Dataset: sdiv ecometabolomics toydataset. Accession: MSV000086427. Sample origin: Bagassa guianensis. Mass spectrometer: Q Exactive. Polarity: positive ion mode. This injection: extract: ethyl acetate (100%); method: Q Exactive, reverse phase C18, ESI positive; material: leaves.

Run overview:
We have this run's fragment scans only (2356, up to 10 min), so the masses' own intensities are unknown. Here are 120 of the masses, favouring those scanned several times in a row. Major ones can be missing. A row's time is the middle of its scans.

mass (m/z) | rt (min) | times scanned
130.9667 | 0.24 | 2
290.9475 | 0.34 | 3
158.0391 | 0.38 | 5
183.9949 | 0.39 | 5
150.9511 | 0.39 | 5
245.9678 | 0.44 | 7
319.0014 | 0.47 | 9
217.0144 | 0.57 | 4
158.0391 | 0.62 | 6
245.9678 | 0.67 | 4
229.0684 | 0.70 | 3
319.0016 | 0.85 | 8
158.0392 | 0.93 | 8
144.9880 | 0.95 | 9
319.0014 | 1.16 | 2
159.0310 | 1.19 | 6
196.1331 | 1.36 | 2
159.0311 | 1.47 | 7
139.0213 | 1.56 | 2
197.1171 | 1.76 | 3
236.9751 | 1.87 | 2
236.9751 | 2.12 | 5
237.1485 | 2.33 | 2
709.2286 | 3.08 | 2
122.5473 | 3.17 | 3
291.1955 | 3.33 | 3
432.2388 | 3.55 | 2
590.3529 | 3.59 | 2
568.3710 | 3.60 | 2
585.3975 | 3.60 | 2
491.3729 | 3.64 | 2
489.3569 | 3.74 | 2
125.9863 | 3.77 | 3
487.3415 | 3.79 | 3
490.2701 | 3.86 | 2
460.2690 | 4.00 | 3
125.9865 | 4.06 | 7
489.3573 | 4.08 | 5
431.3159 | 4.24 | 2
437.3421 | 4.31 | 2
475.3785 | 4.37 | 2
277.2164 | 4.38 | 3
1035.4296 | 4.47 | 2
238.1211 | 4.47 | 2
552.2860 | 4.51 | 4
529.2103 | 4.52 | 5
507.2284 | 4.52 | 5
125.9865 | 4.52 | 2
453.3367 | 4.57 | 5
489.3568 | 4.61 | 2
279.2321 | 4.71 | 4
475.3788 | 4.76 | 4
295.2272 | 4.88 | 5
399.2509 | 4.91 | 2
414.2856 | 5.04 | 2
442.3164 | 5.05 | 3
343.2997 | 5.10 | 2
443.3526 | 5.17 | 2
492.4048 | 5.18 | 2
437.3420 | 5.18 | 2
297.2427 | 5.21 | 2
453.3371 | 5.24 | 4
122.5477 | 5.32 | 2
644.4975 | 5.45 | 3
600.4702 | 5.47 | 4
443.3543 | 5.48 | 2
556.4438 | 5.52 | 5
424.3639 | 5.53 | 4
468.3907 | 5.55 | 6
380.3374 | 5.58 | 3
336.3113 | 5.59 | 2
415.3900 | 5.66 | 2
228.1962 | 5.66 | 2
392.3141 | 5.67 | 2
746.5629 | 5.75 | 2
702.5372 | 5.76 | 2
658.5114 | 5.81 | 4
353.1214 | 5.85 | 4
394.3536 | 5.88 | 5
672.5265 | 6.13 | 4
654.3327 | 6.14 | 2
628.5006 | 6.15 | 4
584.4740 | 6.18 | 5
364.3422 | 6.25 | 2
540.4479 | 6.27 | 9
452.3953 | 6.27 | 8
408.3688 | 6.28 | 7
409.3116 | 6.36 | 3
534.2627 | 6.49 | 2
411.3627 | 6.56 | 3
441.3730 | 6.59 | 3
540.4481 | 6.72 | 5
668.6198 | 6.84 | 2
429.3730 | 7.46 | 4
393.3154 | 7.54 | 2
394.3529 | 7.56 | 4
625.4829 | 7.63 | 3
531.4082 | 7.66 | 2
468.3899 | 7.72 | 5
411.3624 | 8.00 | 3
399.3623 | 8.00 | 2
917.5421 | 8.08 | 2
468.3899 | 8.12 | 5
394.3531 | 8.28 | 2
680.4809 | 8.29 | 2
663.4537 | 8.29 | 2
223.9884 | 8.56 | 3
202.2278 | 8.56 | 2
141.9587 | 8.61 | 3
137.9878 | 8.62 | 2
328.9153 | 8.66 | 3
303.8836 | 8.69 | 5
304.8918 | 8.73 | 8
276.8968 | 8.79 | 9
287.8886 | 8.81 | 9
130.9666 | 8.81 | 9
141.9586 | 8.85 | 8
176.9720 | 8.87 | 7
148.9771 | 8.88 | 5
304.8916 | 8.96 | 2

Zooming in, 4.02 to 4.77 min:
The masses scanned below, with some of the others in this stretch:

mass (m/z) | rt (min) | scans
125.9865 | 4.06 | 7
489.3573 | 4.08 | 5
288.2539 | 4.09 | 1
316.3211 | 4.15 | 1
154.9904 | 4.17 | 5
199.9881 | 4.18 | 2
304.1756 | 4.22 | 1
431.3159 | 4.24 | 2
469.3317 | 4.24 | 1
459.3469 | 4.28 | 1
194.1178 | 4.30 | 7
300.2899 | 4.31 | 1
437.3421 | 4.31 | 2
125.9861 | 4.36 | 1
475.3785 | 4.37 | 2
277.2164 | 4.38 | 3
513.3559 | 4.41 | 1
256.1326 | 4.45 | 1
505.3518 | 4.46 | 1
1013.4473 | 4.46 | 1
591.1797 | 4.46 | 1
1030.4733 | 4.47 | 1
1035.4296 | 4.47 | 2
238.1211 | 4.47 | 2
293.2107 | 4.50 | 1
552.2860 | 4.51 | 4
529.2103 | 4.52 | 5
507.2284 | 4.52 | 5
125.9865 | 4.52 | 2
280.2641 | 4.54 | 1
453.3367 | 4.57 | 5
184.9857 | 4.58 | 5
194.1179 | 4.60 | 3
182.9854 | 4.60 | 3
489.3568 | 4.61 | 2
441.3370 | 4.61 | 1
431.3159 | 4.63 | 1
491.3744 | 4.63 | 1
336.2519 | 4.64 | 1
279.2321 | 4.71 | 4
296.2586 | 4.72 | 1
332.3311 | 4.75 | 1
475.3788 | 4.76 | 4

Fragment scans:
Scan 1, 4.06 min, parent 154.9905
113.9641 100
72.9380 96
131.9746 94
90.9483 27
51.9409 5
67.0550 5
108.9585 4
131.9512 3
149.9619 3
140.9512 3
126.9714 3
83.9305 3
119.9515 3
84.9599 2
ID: Likely inorganic or metal-containing ion.

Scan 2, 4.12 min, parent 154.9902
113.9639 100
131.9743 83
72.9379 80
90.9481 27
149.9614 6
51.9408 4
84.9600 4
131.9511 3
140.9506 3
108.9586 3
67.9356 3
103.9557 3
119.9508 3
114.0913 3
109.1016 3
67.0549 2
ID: Likely inorganic or metal-containing ion.

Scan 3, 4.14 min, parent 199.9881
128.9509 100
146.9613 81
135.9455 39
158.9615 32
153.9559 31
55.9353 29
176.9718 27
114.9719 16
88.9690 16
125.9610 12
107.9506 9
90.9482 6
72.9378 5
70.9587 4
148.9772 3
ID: Likely inorganic or metal-containing ion.

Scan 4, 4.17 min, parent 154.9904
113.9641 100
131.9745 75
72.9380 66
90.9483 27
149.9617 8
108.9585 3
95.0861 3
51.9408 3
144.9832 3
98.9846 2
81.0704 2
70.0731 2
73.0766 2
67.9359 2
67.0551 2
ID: Likely inorganic or metal-containing ion.

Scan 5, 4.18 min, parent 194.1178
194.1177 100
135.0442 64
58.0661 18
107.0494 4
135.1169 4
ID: C11H16NO2+; most likely C11H16NO2 as [M]+. No structure assigned.
Peak formulas, by exact mass:
  58.0661 = C3H8N+ (C8H8O2 lost)
  107.0494 = C7H7O+ (C4H9NO lost)
  135.0442 = C8H7O2+ (C3H9N lost)
  135.1169 = C10H15+ (CHNO2 lost)
  194.1177 = C11H16NO2+ (precursor)
Structure candidates for C11H16NO2 [M]+, most likely first:
  0.57 (4-carboxyphenyl)methyl-trimethylazanium, C[N+](C)(C)Cc1ccc(C(=O)O)cc1
  0.06 (3-carboxyphenyl)methyl-trimethylazanium, C[N+](C)(C)Cc1cccc(C(=O)O)c1
  0.37 other

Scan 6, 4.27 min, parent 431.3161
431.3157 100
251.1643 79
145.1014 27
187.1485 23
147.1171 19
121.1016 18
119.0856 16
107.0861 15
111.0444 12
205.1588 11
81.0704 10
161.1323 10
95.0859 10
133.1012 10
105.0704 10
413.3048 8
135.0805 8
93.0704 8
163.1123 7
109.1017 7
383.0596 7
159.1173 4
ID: Composition C27H43O4+; not identified further.
Peak formulas, by exact mass:
  81.0704 = C6H9+
  93.0704 = C7H9+
  95.0859 = C7H11+
  105.0704 = C8H9+
  107.0861 = C8H11+
  109.1017 = C8H13+
  111.0444 = C6H7O2+
  119.0856 = C9H11+
  121.1016 = C9H13+
  133.1012 = C10H13+
  135.0805 = C9H11O+
  145.1014 = C11H13+
  147.1171 = C11H15+
  159.1173 = C12H15+
  161.1323 = C12H17+
  163.1123 = C11H15O+
  187.1485 = C14H19+
  205.1588 = C14H21O+
  251.1643 = C15H23O3+ (C12H20O lost)
  413.3048 = C27H41O3+ (H2O lost)
  431.3157 = C27H43O4+ (precursor)

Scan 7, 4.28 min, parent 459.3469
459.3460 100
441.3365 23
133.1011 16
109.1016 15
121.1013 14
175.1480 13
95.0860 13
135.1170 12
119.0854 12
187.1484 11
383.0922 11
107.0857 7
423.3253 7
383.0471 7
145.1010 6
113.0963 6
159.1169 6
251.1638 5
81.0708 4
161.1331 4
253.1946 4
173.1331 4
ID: Composition C29H47O4+; not identified further.
Peak formulas, by exact mass:
  81.0708 = C6H9+
  95.0860 = C7H11+
  107.0857 = C8H11+
  109.1016 = C8H13+
  113.0963 = C7H13O+
  119.0854 = C9H11+
  121.1013 = C9H13+
  133.1011 = C10H13+
  135.1170 = C10H15+
  145.1010 = C11H13+
  159.1169 = C12H15+
  161.1331 = C12H17+
  173.1331 = C13H17+
  175.1480 = C13H19+
  187.1484 = C14H19+
  441.3365 = C29H45O3+ (H2O lost)
  459.3460 = C29H47O4+ (precursor)

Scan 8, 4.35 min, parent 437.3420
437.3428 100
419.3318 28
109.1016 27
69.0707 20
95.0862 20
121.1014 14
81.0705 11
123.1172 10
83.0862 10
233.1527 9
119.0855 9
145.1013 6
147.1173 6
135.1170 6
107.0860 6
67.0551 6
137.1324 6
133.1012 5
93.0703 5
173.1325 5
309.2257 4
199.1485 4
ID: Composition C30H45O2+; not identified further.
Peak formulas, by exact mass:
  67.0551 = C5H7+
  69.0707 = C5H9+
  81.0705 = C6H9+
  83.0862 = C6H11+
  93.0703 = C7H9+
  95.0862 = C7H11+
  107.0860 = C8H11+
  109.1016 = C8H13+
  119.0855 = C9H11+
  121.1014 = C9H13+
  123.1172 = C9H15+
  133.1012 = C10H13+
  135.1170 = C10H15+
  137.1324 = C10H17+
  145.1013 = C11H13+
  147.1173 = C11H15+
  173.1325 = C13H17+
  199.1485 = C15H19+
  419.3318 = C30H43O+ (H2O lost)
  437.3428 = C30H45O2+ (precursor)

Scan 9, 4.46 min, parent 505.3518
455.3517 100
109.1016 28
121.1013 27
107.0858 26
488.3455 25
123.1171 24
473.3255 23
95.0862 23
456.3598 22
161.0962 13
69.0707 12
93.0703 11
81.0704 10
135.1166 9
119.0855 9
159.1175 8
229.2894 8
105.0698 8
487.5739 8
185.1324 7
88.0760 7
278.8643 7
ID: Ion formula probably C30H49O6+.
Peak formulas, by exact mass:
  69.0707 = C5H9+
  81.0704 = C6H9+
  93.0703 = C7H9+
  95.0862 = C7H11+
  105.0698 = C8H9+
  107.0858 = C8H11+
  109.1016 = C8H13+
  119.0855 = C9H11+
  121.1013 = C9H13+
  123.1171 = C9H15+
  135.1166 = C10H15+
  159.1175 = C12H15+
  161.0962 = C11H13O+
  185.1324 = C14H17+

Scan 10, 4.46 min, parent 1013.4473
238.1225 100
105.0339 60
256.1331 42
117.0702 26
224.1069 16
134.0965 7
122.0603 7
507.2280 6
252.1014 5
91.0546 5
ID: Tentatively Asperphenamate, O=C(NC(COC(=O)C(Cc1ccccc1)NC(=O)c1ccccc1)Cc1ccccc1)c1ccccc1 (C32H30N2O4, [2M+H]+). Class: Carboxylic acids and derivatives. Another ion of the same compound would help confirm this.
Peak formulas, by exact mass:
  91.0546 = C7H7+
  105.0339 = C7H5O+
  117.0702 = C9H9+
  122.0603 = C7H8NO+
  134.0965 = C9H12N+

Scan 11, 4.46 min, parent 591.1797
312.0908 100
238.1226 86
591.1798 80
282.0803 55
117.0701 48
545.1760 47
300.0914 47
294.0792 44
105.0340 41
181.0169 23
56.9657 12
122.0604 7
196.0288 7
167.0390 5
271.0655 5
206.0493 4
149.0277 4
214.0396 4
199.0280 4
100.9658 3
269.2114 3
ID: Losses from the precursor: CH2O2 to 545.1760. Formula candidates: C31H31N2O8S+ 0.33.

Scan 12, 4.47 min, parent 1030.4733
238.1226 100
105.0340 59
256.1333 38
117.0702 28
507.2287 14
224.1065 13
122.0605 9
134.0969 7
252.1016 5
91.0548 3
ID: Elutes with scan 10, and the two masses fit one molecule, C32H30N2O4, as [2M+H]+ there and [2M+NH4]+ here. Tentatively Asperphenamate, O=C(NC(COC(=O)C(Cc1ccccc1)NC(=O)c1ccccc1)Cc1ccccc1)c1ccccc1 (C32H30N2O4, [2M+NH4]+). Class: Carboxylic acids and derivatives. Another ion of the same compound would help confirm this.
Peak formulas, by exact mass:
  105.0340 = C7H5O+
  117.0702 = C9H9+
  122.0605 = C7H8NO+
  134.0969 = C9H12N+
  224.1065 = C13H12N4+•
  256.1333 = C16H18NO2+
  507.2287 = C32H31N2O4+

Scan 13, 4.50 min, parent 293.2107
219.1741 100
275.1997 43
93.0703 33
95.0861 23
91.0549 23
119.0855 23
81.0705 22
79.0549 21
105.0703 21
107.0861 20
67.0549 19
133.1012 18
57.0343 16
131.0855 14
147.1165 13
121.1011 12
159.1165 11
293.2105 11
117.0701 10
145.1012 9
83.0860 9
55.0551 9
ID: Composition C18H29O3+; not identified further.
Peak formulas, by exact mass:
  55.0551 = C4H7+
  57.0343 = C3H5O+
  67.0549 = C5H7+
  79.0549 = C6H7+
  81.0705 = C6H9+
  83.0860 = C6H11+
  91.0549 = C7H7+
  93.0703 = C7H9+
  95.0861 = C7H11+ (C11H18O3 lost)
  105.0703 = C8H9+ (C10H20O3 lost)
  107.0861 = C8H11+ (C10H18O3 lost)
  117.0701 = C9H9+ (C9H20O3 lost)
  119.0855 = C9H11+ (C9H18O3 lost)
  121.1011 = C9H13+ (C9H16O3 lost)
  131.0855 = C10H11+ (C8H18O3 lost)
  133.1012 = C10H13+ (C8H16O3 lost)
  145.1012 = C11H13+ (C7H16O3 lost)
  147.1165 = C11H15+ (C7H14O3 lost)
  293.2105 = C18H29O3+ (precursor)

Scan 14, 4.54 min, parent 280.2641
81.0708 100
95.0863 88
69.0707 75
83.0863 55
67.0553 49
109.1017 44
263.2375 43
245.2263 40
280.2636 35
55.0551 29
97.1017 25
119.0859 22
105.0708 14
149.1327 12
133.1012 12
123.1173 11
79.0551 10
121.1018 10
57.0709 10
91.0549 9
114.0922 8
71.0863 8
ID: Composition C18H34NO+; not identified further.
Peak formulas, by exact mass:
  55.0551 = C4H7+
  57.0709 = C4H9+
  67.0553 = C5H7+
  69.0707 = C5H9+
  71.0863 = C5H11+
  79.0551 = C6H7+
  81.0708 = C6H9+ (C12H25NO lost)
  83.0863 = C6H11+ (C12H23NO lost)
  91.0549 = C7H7+
  95.0863 = C7H11+ (C11H23NO lost)
  97.1017 = C7H13+ (C11H21NO lost)
  105.0708 = C8H9+
  109.1017 = C8H13+ (C10H21NO lost)
  114.0922 = C6H12NO+ (C12H22 lost)
  119.0859 = C9H11+
  121.1018 = C9H13+ (C9H21NO lost)
  123.1173 = C9H15+ (C9H19NO lost)
  133.1012 = C10H13+
  149.1327 = C11H17+ (C7H17NO lost)
  245.2263 = C18H29+ (H2O + NH3 lost)
  263.2375 = C18H31O+ (NH3 lost)
  280.2636 = C18H34NO+ (precursor)

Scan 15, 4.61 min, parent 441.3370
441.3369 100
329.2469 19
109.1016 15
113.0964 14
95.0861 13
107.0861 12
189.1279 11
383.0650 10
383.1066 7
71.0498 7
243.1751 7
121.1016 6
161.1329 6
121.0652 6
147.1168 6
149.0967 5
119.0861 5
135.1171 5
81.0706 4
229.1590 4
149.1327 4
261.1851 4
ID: Composition C29H45O3+; not identified further.
Peak formulas, by exact mass:
  71.0498 = C4H7O+
  81.0706 = C6H9+
  95.0861 = C7H11+
  107.0861 = C8H11+
  109.1016 = C8H13+
  113.0964 = C7H13O+
  119.0861 = C9H11+
  121.0652 = C8H9O+
  121.1016 = C9H13+
  135.1171 = C10H15+
  147.1168 = C11H15+
  149.0967 = C10H13O+
  149.1327 = C11H17+
  161.1329 = C12H17+
  189.1279 = C13H17O+
  229.1590 = C16H21O+
  243.1751 = C17H23O+ (C12H22O2 lost)
  261.1851 = C17H25O2+ (C12H20O lost)
  441.3369 = C29H45O3+ (precursor)

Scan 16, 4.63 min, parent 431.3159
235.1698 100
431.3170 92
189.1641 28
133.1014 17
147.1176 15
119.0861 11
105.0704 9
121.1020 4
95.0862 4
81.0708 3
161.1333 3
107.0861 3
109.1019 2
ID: Ion formula probably C27H43O4+.
Peak formulas, by exact mass:
  105.0704 = C8H9+
  119.0861 = C9H11+
  133.1014 = C10H13+
  147.1176 = C11H15+
  189.1641 = C14H21+
  235.1698 = C15H23O2+ (C12H20O2 lost)
  431.3170 = C27H43O4+ (precursor)

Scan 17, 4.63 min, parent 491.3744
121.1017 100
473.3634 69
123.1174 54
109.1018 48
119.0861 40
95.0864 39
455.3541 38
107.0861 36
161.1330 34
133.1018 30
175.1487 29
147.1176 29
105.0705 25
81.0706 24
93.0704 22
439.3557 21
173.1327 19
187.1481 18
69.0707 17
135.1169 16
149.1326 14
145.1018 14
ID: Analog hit: Panaxatriol | CC1(C)CCCC(C)(C2CCC3(C)C2C(O)CC2C4(C)CCC(O)C(C)(C)C4C(O)CC23C)O1 | [M+H-H2O]+ | delta +31.9898 | +O2. Ion formula C30H51O5+. Most simply two more oxygens, position undetermined. The scaffold is a hypothesis.
Peak formulas, by exact mass:
  69.0707 = C5H9+
  81.0706 = C6H9+
  93.0704 = C7H9+
  95.0864 = C7H11+
  105.0705 = C8H9+
  107.0861 = C8H11+
  109.1018 = C8H13+
  119.0861 = C9H11+
  121.1017 = C9H13+
  123.1174 = C9H15+
  133.1018 = C10H13+
  135.1169 = C10H15+
  145.1018 = C11H13+
  147.1176 = C11H15+
  149.1326 = C11H17+
  161.1330 = C12H17+
  173.1327 = C13H17+
  175.1487 = C13H19+
  187.1481 = C14H19+
  455.3541 = C30H47O3+ (2 H2O lost)
  473.3634 = C30H49O4+ (H2O lost)

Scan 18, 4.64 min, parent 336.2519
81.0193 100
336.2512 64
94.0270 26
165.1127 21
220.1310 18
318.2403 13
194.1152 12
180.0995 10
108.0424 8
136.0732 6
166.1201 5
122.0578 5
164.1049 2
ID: C18H35NNaO3+; most likely C18H35NO3 as [M+Na]+. No structure assigned.
Peak formulas, by exact mass:
  94.0270 = C3H5NNaO+
  108.0424 = C4H7NNaO+
  122.0578 = C5H9NNaO+
  136.0732 = C6H11NNaO+
  166.1201 = C8H17NNaO+ (C10H18O2 lost)
  180.0995 = C8H15NNaO2+ (C10H20O lost)
  194.1152 = C9H17NNaO2+ (C9H18O lost)
  220.1310 = C11H19NNaO2+ (C7H16O lost)
  318.2403 = C18H33NNaO2+ (H2O lost)
  336.2512 = C18H35NNaO3+ (precursor)

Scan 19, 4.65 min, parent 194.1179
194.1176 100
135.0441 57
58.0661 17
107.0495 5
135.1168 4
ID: C11H16NO2+; most likely C11H16NO2 as [M]+. No structure assigned.
Peak formulas, by exact mass:
  58.0661 = C3H8N+ (C8H8O2 lost)
  107.0495 = C7H7O+ (C4H9NO lost)
  135.0441 = C8H7O2+ (C3H9N lost)
  135.1168 = C10H15+ (CHNO2 lost)
  194.1176 = C11H16NO2+ (precursor)
Structure candidates for C11H16NO2 [M]+, most likely first:
  0.57 (4-carboxyphenyl)methyl-trimethylazanium, C[N+](C)(C)Cc1ccc(C(=O)O)cc1
  0.06 (3-carboxyphenyl)methyl-trimethylazanium, C[N+](C)(C)Cc1cccc(C(=O)O)c1
  0.37 other

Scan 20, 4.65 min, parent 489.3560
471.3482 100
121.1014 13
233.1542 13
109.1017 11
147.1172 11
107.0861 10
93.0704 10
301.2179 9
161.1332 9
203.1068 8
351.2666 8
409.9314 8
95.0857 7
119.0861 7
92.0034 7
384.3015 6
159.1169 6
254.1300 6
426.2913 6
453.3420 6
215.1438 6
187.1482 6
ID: Ion formula probably C30H49O5+. This scan alone may not settle the call.
Peak formulas, by exact mass:
  93.0704 = C7H9+
  95.0857 = C7H11+
  107.0861 = C8H11+
  109.1017 = C8H13+
  119.0861 = C9H11+
  121.1014 = C9H13+
  147.1172 = C11H15+
  159.1169 = C12H15+
  161.1332 = C12H17+
  187.1482 = C14H19+
  203.1068 = C13H15O2+
  215.1438 = C15H19O+
  233.1542 = C15H21O2+
  301.2179 = C20H29O2+ (C10H20O3 lost)
  471.3482 = C30H47O4+ (H2O lost)
Structure candidates for C30H48O5 [M+H]+, most likely first:
  0.18 Asiatic Acid, CC1CCC2(C(=O)O)CCC3(C)C(=CCC4C5(C)CC(O)C(O)C(C)(CO)C5CCC43C)C2C1C
  0.14 bayogenin, CC1(C)CCC2(C(=O)O)CCC3(C)C(=CCC4C5(C)CC(O)C(O)C(C)(CO)C5CCC43C)C2C1
  0.11 euscaphic acid, CC1CCC2(C(=O)O)CCC3(C)C(=CCC4C5(C)CC(O)C(O)C(C)(C)C5CCC43C)C2C1(C)O
  0.03 CC1C(O)CC2(C(=O)O)CCC3(C)C(=CCC4C5(C)CC(O)C(O)C(C)(C)C5CCC43C)C2C1C
  0.54 other

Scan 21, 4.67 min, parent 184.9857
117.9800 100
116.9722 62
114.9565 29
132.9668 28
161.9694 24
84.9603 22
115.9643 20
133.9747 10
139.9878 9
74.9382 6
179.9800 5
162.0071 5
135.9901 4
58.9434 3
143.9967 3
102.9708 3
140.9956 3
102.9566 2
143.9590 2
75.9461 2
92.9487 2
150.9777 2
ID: Likely inorganic or metal-containing ion.

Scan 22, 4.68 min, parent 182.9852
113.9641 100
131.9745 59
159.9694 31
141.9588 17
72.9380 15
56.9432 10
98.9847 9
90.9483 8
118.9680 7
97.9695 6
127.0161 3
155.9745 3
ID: Likely inorganic or metal-containing ion.

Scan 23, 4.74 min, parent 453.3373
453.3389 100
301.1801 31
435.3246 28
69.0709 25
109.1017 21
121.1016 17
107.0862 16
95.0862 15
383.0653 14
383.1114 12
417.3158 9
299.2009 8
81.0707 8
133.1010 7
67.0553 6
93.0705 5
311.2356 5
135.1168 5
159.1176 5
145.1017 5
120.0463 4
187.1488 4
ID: Composition C30H45O3+; not identified further.
Peak formulas, by exact mass:
  67.0553 = C5H7+
  69.0709 = C5H9+
  81.0707 = C6H9+
  93.0705 = C7H9+
  95.0862 = C7H11+
  107.0862 = C8H11+
  109.1017 = C8H13+
  121.1016 = C9H13+
  133.1010 = C10H13+
  135.1168 = C10H15+
  145.1017 = C11H13+
  159.1176 = C12H15+
  187.1488 = C14H19+
  299.2009 = C20H27O2+ (C10H18O lost)
  301.1801 = C19H25O3+ (C11H20 lost)
  417.3158 = C30H41O+ (2 H2O lost)
  453.3389 = C30H45O3+ (precursor)

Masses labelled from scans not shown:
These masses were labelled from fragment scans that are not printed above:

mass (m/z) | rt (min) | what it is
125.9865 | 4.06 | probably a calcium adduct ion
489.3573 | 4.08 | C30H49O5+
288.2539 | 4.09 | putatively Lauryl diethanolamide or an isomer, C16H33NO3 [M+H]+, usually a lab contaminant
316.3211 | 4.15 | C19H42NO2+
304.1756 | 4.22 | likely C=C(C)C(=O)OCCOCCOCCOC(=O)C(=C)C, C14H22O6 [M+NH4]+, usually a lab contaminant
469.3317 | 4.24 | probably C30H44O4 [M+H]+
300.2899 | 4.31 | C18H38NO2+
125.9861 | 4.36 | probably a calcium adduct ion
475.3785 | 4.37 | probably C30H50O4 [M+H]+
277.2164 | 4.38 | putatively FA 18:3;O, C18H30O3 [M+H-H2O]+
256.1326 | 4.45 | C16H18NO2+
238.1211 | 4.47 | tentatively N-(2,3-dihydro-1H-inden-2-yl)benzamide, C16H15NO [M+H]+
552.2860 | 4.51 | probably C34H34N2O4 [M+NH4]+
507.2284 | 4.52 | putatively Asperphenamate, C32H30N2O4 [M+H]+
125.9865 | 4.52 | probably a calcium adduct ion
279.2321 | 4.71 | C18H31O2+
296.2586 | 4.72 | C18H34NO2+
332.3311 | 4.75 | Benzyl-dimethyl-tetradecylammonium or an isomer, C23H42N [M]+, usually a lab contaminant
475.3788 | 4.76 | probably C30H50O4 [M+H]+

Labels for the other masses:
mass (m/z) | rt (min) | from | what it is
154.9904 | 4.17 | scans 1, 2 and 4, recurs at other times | probably an inorganic or metal-containing ion (perhaps background, or a peak's tail)
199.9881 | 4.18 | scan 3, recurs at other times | probably an inorganic or metal-containing ion (perhaps background, or a peak's tail)
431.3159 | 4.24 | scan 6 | C27H43O4+
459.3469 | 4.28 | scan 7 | C29H47O4+
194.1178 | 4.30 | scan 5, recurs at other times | probably C11H16NO2 [M]+ (perhaps background, or a peak's tail)
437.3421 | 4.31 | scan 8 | C30H45O2+
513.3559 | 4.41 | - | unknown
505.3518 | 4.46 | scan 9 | tentatively C30H49O6+
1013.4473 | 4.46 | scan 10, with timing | probably [2M+H]+ of the molecule that gives 507.2284 (putatively Asperphenamate)
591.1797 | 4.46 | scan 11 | unknown
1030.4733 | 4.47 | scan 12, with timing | probably [2M+NH4]+ of the molecule that gives 507.2284 (putatively Asperphenamate)
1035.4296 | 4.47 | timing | probably [2M+Na]+ of the molecule that gives 507.2284 (putatively Asperphenamate)
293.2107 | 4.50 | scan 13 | C18H29O3+
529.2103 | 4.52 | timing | probably [M+Na]+ of the molecule that gives 507.2284 (putatively Asperphenamate)
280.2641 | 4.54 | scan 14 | C18H34NO+
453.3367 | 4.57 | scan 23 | C30H45O3+
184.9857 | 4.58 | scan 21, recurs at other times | probably an inorganic or metal-containing ion (perhaps background, or a peak's tail)
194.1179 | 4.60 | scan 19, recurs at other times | probably C11H16NO2 [M]+ (perhaps background, or a peak's tail)
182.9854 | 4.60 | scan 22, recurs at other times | probably an inorganic or metal-containing ion (perhaps background, or a peak's tail)
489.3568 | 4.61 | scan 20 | tentatively C30H49O5+
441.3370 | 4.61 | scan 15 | C29H45O3+
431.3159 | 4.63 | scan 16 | tentatively C27H43O4+
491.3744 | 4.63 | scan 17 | C30H51O5+
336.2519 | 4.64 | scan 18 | probably C18H35NO3 [M+Na]+

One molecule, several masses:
- At 4.52 min, 5 masses probably come from one molecule, putatively Asperphenamate (C32H30N2O4): 507.2284 [M+H]+, 529.2103 [M+Na]+, 1013.4473 [2M+H]+, 1035.4296 [2M+Na]+ and 1030.4733 [2M+NH4]+.